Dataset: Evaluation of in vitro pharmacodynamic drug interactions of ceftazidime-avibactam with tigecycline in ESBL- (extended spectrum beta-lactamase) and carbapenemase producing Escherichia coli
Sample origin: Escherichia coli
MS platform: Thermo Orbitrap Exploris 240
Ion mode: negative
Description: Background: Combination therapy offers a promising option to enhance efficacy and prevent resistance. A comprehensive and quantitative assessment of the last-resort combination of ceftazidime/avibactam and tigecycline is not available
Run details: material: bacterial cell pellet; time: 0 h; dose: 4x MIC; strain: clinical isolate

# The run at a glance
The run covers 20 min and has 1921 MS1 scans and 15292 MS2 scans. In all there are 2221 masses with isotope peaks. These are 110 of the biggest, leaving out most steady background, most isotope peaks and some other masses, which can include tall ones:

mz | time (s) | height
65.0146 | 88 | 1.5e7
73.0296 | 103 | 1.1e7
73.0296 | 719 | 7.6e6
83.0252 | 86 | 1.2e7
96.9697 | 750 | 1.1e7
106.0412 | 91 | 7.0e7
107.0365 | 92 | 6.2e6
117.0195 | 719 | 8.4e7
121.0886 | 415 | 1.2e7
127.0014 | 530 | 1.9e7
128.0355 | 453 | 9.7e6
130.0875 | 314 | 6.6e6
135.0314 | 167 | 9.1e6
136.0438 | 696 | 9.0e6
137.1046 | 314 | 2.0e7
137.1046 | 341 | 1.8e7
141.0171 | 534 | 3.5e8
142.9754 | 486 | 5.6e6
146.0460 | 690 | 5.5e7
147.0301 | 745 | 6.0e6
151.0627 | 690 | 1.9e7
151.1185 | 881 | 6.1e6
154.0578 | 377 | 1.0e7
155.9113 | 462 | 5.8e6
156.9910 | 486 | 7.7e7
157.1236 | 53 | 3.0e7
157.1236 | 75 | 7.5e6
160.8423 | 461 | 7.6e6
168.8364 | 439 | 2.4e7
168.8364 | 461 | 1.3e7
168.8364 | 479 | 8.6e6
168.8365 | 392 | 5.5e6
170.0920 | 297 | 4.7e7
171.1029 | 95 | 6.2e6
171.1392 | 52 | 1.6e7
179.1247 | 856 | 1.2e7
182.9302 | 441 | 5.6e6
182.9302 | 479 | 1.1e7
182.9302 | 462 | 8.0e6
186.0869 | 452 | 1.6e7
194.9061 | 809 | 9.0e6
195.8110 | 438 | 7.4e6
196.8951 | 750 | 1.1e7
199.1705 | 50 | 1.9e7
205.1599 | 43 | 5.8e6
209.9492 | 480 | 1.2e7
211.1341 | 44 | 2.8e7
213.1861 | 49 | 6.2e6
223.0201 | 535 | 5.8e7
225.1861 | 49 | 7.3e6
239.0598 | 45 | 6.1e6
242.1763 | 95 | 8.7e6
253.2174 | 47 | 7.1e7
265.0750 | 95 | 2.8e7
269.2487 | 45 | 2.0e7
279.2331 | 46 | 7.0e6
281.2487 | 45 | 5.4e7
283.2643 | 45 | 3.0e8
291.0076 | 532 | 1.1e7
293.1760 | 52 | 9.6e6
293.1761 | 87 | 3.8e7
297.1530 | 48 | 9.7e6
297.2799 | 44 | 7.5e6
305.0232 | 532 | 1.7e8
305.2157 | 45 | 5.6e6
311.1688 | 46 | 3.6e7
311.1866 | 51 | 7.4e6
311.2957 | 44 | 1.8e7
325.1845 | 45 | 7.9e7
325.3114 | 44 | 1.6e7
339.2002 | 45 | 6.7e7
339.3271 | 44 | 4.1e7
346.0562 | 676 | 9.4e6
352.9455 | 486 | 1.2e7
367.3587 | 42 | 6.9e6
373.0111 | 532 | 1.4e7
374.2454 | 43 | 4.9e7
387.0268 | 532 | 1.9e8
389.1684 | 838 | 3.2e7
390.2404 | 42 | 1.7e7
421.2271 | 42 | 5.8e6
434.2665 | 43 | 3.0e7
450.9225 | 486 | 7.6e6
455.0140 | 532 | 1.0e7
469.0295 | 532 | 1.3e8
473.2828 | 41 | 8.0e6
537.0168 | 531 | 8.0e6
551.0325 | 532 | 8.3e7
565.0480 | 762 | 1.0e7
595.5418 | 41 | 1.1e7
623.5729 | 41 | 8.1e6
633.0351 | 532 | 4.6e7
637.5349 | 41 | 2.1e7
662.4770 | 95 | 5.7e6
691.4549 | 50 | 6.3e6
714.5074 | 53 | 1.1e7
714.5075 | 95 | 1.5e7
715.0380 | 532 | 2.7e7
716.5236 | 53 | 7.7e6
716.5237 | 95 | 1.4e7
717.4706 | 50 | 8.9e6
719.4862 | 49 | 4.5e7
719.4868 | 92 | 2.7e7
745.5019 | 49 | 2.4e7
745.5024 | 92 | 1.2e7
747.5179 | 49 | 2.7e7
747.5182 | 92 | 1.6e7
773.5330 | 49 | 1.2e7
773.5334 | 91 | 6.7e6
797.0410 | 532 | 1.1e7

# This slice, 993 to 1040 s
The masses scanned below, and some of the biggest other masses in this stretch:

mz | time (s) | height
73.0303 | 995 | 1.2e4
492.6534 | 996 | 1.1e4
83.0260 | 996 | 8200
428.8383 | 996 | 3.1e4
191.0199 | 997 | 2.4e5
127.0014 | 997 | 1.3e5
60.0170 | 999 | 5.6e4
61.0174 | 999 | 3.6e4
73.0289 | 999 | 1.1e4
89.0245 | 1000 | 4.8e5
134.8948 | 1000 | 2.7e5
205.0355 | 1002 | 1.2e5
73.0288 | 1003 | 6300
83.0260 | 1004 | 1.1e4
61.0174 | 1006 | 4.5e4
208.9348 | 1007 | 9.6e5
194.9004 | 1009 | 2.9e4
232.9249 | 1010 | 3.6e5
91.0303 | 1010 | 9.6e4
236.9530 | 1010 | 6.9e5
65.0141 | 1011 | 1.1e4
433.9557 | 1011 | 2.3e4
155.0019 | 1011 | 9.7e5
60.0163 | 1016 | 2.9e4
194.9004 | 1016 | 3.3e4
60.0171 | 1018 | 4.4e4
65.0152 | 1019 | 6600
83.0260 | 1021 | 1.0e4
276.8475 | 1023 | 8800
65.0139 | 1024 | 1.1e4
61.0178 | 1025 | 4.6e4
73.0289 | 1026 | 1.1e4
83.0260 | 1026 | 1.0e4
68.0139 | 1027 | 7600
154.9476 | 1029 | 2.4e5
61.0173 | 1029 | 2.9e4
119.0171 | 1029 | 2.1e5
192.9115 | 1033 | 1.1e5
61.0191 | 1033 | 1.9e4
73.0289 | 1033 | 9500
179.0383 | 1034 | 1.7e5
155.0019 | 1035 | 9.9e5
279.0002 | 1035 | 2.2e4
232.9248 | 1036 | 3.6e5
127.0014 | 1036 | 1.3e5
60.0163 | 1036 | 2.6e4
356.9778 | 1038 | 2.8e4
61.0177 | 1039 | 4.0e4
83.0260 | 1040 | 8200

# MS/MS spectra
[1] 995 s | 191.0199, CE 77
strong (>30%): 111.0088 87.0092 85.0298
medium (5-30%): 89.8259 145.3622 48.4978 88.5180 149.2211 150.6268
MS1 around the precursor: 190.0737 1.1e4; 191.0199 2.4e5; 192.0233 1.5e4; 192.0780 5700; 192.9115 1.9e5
[M-H]- of C6H8O7; best candidate, uncertain: Citric acid, O=C(O)CC(O)(CC(=O)O)C(=O)O. Confidence 0.53. Likely class: Carboxylic acids and derivatives.
Chance of each structure for C6H8O7 [M-H]-:
- Citric acid, O=C(O)CC(O)(CC(=O)O)C(=O)O 53%
- other 47%
Peaks:
- 85.0298: C4H5O2-
- 87.0092: C3H3O3-
- 111.0088: C5H3O3- loss of CH4O4

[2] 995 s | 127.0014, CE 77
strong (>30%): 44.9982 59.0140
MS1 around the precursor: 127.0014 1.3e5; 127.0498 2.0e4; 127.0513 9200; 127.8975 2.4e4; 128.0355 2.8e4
Likely salt cluster ion: C3H4O4Na-. Confidence 0.97.

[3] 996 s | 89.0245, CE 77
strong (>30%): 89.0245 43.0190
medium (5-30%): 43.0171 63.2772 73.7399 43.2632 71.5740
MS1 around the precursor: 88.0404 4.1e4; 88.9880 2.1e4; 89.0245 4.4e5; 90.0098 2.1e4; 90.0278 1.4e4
The ion is C3H5O3-. Confidence 1.00. Likely class: Hydroxy acids and derivatives.
Peaks:
- 43.0190: C2H3O- loss of CH2O2
- 89.0245: C3H5O3- precursor

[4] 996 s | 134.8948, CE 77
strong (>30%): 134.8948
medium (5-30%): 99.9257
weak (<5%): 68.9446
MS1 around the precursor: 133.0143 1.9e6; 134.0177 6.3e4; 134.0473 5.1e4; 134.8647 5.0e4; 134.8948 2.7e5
Reads as inorganic or metal-containing ion. A better scan would help confirm this. Confidence 0.78.

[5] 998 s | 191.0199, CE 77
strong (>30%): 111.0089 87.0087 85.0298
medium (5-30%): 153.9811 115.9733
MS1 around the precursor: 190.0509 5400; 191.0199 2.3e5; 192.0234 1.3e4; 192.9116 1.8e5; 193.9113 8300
Likely Citric acid, O=C(O)CC(O)(CC(=O)O)C(=O)O or a close isomer (C6H8O7, [M-H]-). Confidence 0.83.
Chance of each structure for C6H8O7 [M-H]-:
- Citric acid, O=C(O)CC(O)(CC(=O)O)C(=O)O 48%
- 2-(dioxiran-3-ylmethyl)-2-hydroxybutanedioic acid, O=C(O)CC(O)(CC1OO1)C(=O)O 9%
- other 43%
Peaks:
- 85.0298: C4H5O2-
- 87.0087: C3H3O3-
- 111.0089: C5H3O3- loss of CH4O4

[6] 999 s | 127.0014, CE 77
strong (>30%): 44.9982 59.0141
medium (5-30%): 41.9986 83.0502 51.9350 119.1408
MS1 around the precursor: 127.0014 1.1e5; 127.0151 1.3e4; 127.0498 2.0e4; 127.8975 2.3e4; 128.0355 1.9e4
Likely salt cluster ion: C3H4O4Na-. Confidence 0.97.

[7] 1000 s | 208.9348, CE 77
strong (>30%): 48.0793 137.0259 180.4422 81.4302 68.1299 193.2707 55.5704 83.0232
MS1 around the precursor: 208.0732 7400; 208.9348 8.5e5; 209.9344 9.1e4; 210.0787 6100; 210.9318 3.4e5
Best ion formula, uncertain: C5H3Cl2N2OS-. A better scan would help confirm this. Some main peaks are unassigned, so the spectrum may be mixed.

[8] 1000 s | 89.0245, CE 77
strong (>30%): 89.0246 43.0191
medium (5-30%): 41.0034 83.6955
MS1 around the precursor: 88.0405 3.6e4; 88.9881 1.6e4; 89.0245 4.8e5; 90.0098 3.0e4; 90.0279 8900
The ion is C3H5O3-. Confidence 1.00.
Peaks:
- 41.0034: C2HO- loss of CH4O2
- 43.0191: C2H3O- loss of CH2O2
- 89.0246: C3H5O3- precursor

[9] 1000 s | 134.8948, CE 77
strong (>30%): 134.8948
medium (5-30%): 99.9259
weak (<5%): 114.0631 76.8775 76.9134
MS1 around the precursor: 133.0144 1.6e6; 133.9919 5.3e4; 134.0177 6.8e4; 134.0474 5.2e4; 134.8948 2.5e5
Reads as inorganic or metal-containing ion. A better scan would help confirm this. Confidence 0.78.

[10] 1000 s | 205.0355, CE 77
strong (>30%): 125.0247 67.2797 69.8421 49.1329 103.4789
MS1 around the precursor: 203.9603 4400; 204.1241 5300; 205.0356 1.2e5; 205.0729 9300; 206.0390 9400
The ion is C7H9O7-. A better scan would help confirm this. Some main peaks are unassigned, so the spectrum may be mixed.

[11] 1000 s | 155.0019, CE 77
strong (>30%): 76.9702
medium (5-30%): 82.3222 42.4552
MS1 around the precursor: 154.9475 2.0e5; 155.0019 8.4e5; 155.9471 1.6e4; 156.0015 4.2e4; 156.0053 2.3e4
The ion is C3H7O5S-. A better scan would help confirm this. Confidence 0.92.
Chance of each structure for C3H8O5S [M-H]-:
- methyl 2,2-dihydroxyethanesulfonate, COS(=O)(=O)CC(O)O 13%
- LLQ, O=S(=O)(O)CC(O)CO 3%
- other 84%
Peaks:
- 76.9702: CHO2S- loss of C2H6O3

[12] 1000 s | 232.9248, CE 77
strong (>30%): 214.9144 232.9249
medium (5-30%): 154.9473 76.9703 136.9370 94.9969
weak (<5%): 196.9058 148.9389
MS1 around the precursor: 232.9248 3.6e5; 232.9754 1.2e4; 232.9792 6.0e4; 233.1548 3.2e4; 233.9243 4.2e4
Reads as inorganic or metal-containing ion. Confidence 0.80.

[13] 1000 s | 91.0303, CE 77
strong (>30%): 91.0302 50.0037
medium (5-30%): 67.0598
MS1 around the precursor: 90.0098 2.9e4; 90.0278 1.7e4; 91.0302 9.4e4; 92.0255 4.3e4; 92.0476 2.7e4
The ion is C5H3N2-. A better scan would help confirm this. Confidence 0.93.
Chance of each structure for C5H4N2 [M-H]-:
- Pyrrole-2-carbonitrile, N#Cc1ccc[nH]1 30%
- 1H-pyrrole-3-carbonitrile, N#Cc1cc[nH]c1 5%
- other 65%
Peaks:
- 50.0037: C3N- loss of C2H3N
- 91.0302: C5H3N2- precursor

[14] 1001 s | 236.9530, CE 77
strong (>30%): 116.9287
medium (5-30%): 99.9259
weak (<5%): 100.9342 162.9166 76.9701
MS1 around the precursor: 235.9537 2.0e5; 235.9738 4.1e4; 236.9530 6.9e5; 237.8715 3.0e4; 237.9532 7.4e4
Reads as inorganic or metal-containing ion. A better scan would help confirm this. Confidence 0.78.

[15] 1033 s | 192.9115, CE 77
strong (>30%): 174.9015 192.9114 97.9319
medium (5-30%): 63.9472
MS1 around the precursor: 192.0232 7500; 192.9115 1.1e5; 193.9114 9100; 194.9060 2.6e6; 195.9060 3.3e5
Reads as inorganic or metal-containing ion. A better scan would help confirm this. Confidence 0.78.

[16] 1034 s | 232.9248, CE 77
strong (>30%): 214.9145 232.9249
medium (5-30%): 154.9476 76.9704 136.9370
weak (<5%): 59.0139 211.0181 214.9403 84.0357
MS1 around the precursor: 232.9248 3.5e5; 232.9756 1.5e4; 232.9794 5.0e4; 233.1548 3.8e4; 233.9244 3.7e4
Reads as inorganic or metal-containing ion. Confidence 0.80.

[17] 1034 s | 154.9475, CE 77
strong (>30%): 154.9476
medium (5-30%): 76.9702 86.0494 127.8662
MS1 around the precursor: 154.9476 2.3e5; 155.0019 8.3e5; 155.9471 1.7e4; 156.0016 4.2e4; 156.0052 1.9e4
The ion is C2H3O4S2-. A better scan would help confirm this. Confidence 0.93. The spectrum may be mixed.
Peaks:
- 76.9702: CHO2S- loss of CH2O2S
- 154.9476: C2H3O4S2- precursor

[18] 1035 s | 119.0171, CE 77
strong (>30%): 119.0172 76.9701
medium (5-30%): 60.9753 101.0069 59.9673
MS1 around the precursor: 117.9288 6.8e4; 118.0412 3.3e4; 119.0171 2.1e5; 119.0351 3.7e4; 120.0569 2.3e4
Best ion formula, uncertain: C4H7O2S-. Confidence 0.51. Likely class: Sulfonyls.
Peaks:
- 60.9753: CHOS- loss of C3H6O
- 76.9701: CHO2S- loss of C3H6
- 101.0069: C4H5OS- loss of H2O
- 119.0172: C4H7O2S- precursor

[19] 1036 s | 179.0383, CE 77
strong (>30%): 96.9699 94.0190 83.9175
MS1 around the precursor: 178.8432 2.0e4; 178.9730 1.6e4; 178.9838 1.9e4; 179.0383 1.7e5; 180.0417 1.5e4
Best ion formula, uncertain: C6H11O4S-. A better scan would help confirm this. Some main peaks are unassigned, so the spectrum may be mixed.

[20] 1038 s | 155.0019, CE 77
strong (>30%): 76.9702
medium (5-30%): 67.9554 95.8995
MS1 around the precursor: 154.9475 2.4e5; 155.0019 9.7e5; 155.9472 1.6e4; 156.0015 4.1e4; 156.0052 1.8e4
Best ion formula, uncertain: C3H7O5S-. Confidence 0.71.
Chance of each structure for C3H8O5S [M-H]-:
- methyl 2,2-dihydroxyethanesulfonate, COS(=O)(=O)CC(O)O 11%
- other 89%
Peaks:
- 76.9702: CHO2S- loss of C2H6O3

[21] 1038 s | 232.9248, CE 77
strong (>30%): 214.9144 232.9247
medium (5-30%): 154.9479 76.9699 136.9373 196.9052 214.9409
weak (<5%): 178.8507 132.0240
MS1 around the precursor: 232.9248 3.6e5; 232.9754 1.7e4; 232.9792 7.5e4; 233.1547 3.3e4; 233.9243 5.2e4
Reads as inorganic or metal-containing ion. Confidence 0.80.

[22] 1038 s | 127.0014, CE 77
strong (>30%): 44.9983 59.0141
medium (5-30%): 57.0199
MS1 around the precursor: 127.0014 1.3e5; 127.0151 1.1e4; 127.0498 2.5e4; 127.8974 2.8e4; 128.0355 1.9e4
Likely salt cluster ion: C3H4O4Na-. A better scan would help confirm this. Confidence 0.95.

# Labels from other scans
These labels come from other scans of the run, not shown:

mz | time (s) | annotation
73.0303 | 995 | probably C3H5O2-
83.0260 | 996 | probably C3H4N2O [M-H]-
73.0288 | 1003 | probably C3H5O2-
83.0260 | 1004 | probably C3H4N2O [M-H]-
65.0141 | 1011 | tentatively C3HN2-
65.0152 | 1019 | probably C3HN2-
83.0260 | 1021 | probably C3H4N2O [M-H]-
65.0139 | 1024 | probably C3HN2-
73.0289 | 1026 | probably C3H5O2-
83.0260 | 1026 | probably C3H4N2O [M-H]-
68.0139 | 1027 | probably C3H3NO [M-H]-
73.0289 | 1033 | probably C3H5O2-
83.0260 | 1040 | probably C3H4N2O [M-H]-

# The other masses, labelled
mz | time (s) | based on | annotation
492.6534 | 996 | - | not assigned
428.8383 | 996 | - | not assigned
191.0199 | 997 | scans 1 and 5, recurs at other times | likely Citric acid or an isomer, C6H8O7 [M-H]- (perhaps background, or a peak's tail)
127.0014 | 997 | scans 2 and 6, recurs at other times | probably a salt cluster ion (perhaps background, or a peak's tail)
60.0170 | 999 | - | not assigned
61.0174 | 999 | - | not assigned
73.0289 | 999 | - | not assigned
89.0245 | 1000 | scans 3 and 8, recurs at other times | C3H5O3- (perhaps background, or a peak's tail)
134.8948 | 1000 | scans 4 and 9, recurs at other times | probably an inorganic or metal-containing ion (perhaps background, or a peak's tail)
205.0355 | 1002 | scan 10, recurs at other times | probably C7H9O7- (the spectrum may be mixed) (perhaps background, or a peak's tail)
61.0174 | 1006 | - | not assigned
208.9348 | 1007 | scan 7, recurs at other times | tentatively C5H3Cl2N2OS- (the spectrum may be mixed) (perhaps background, or a peak's tail)
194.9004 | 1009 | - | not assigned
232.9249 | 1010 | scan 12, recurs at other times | probably an inorganic or metal-containing ion (perhaps background, or a peak's tail)
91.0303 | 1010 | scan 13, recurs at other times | probably C5H3N2- (perhaps background, or a peak's tail)
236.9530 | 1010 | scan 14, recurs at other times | probably an inorganic or metal-containing ion (perhaps background, or a peak's tail)
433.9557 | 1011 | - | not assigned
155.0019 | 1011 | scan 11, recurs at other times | probably C3H7O5S- (perhaps background, or a peak's tail)
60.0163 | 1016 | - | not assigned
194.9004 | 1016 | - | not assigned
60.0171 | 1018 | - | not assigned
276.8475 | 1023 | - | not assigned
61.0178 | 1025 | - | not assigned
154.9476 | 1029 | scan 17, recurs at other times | probably C2H3O4S2- (the spectrum may be mixed) (perhaps background, or a peak's tail)
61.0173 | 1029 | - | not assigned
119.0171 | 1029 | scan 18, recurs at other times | tentatively C4H7O2S- (perhaps background, or a peak's tail)
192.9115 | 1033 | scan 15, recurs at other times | probably an inorganic or metal-containing ion (perhaps background, or a peak's tail)
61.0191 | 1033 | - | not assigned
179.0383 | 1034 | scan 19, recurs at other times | tentatively C6H11O4S- (the spectrum may be mixed) (perhaps background, or a peak's tail)
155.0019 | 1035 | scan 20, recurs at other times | tentatively C3H7O5S- (perhaps background, or a peak's tail)
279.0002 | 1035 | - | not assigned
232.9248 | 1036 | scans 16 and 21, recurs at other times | probably an inorganic or metal-containing ion (perhaps background, or a peak's tail)
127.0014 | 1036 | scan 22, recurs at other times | probably a salt cluster ion (perhaps background, or a peak's tail)
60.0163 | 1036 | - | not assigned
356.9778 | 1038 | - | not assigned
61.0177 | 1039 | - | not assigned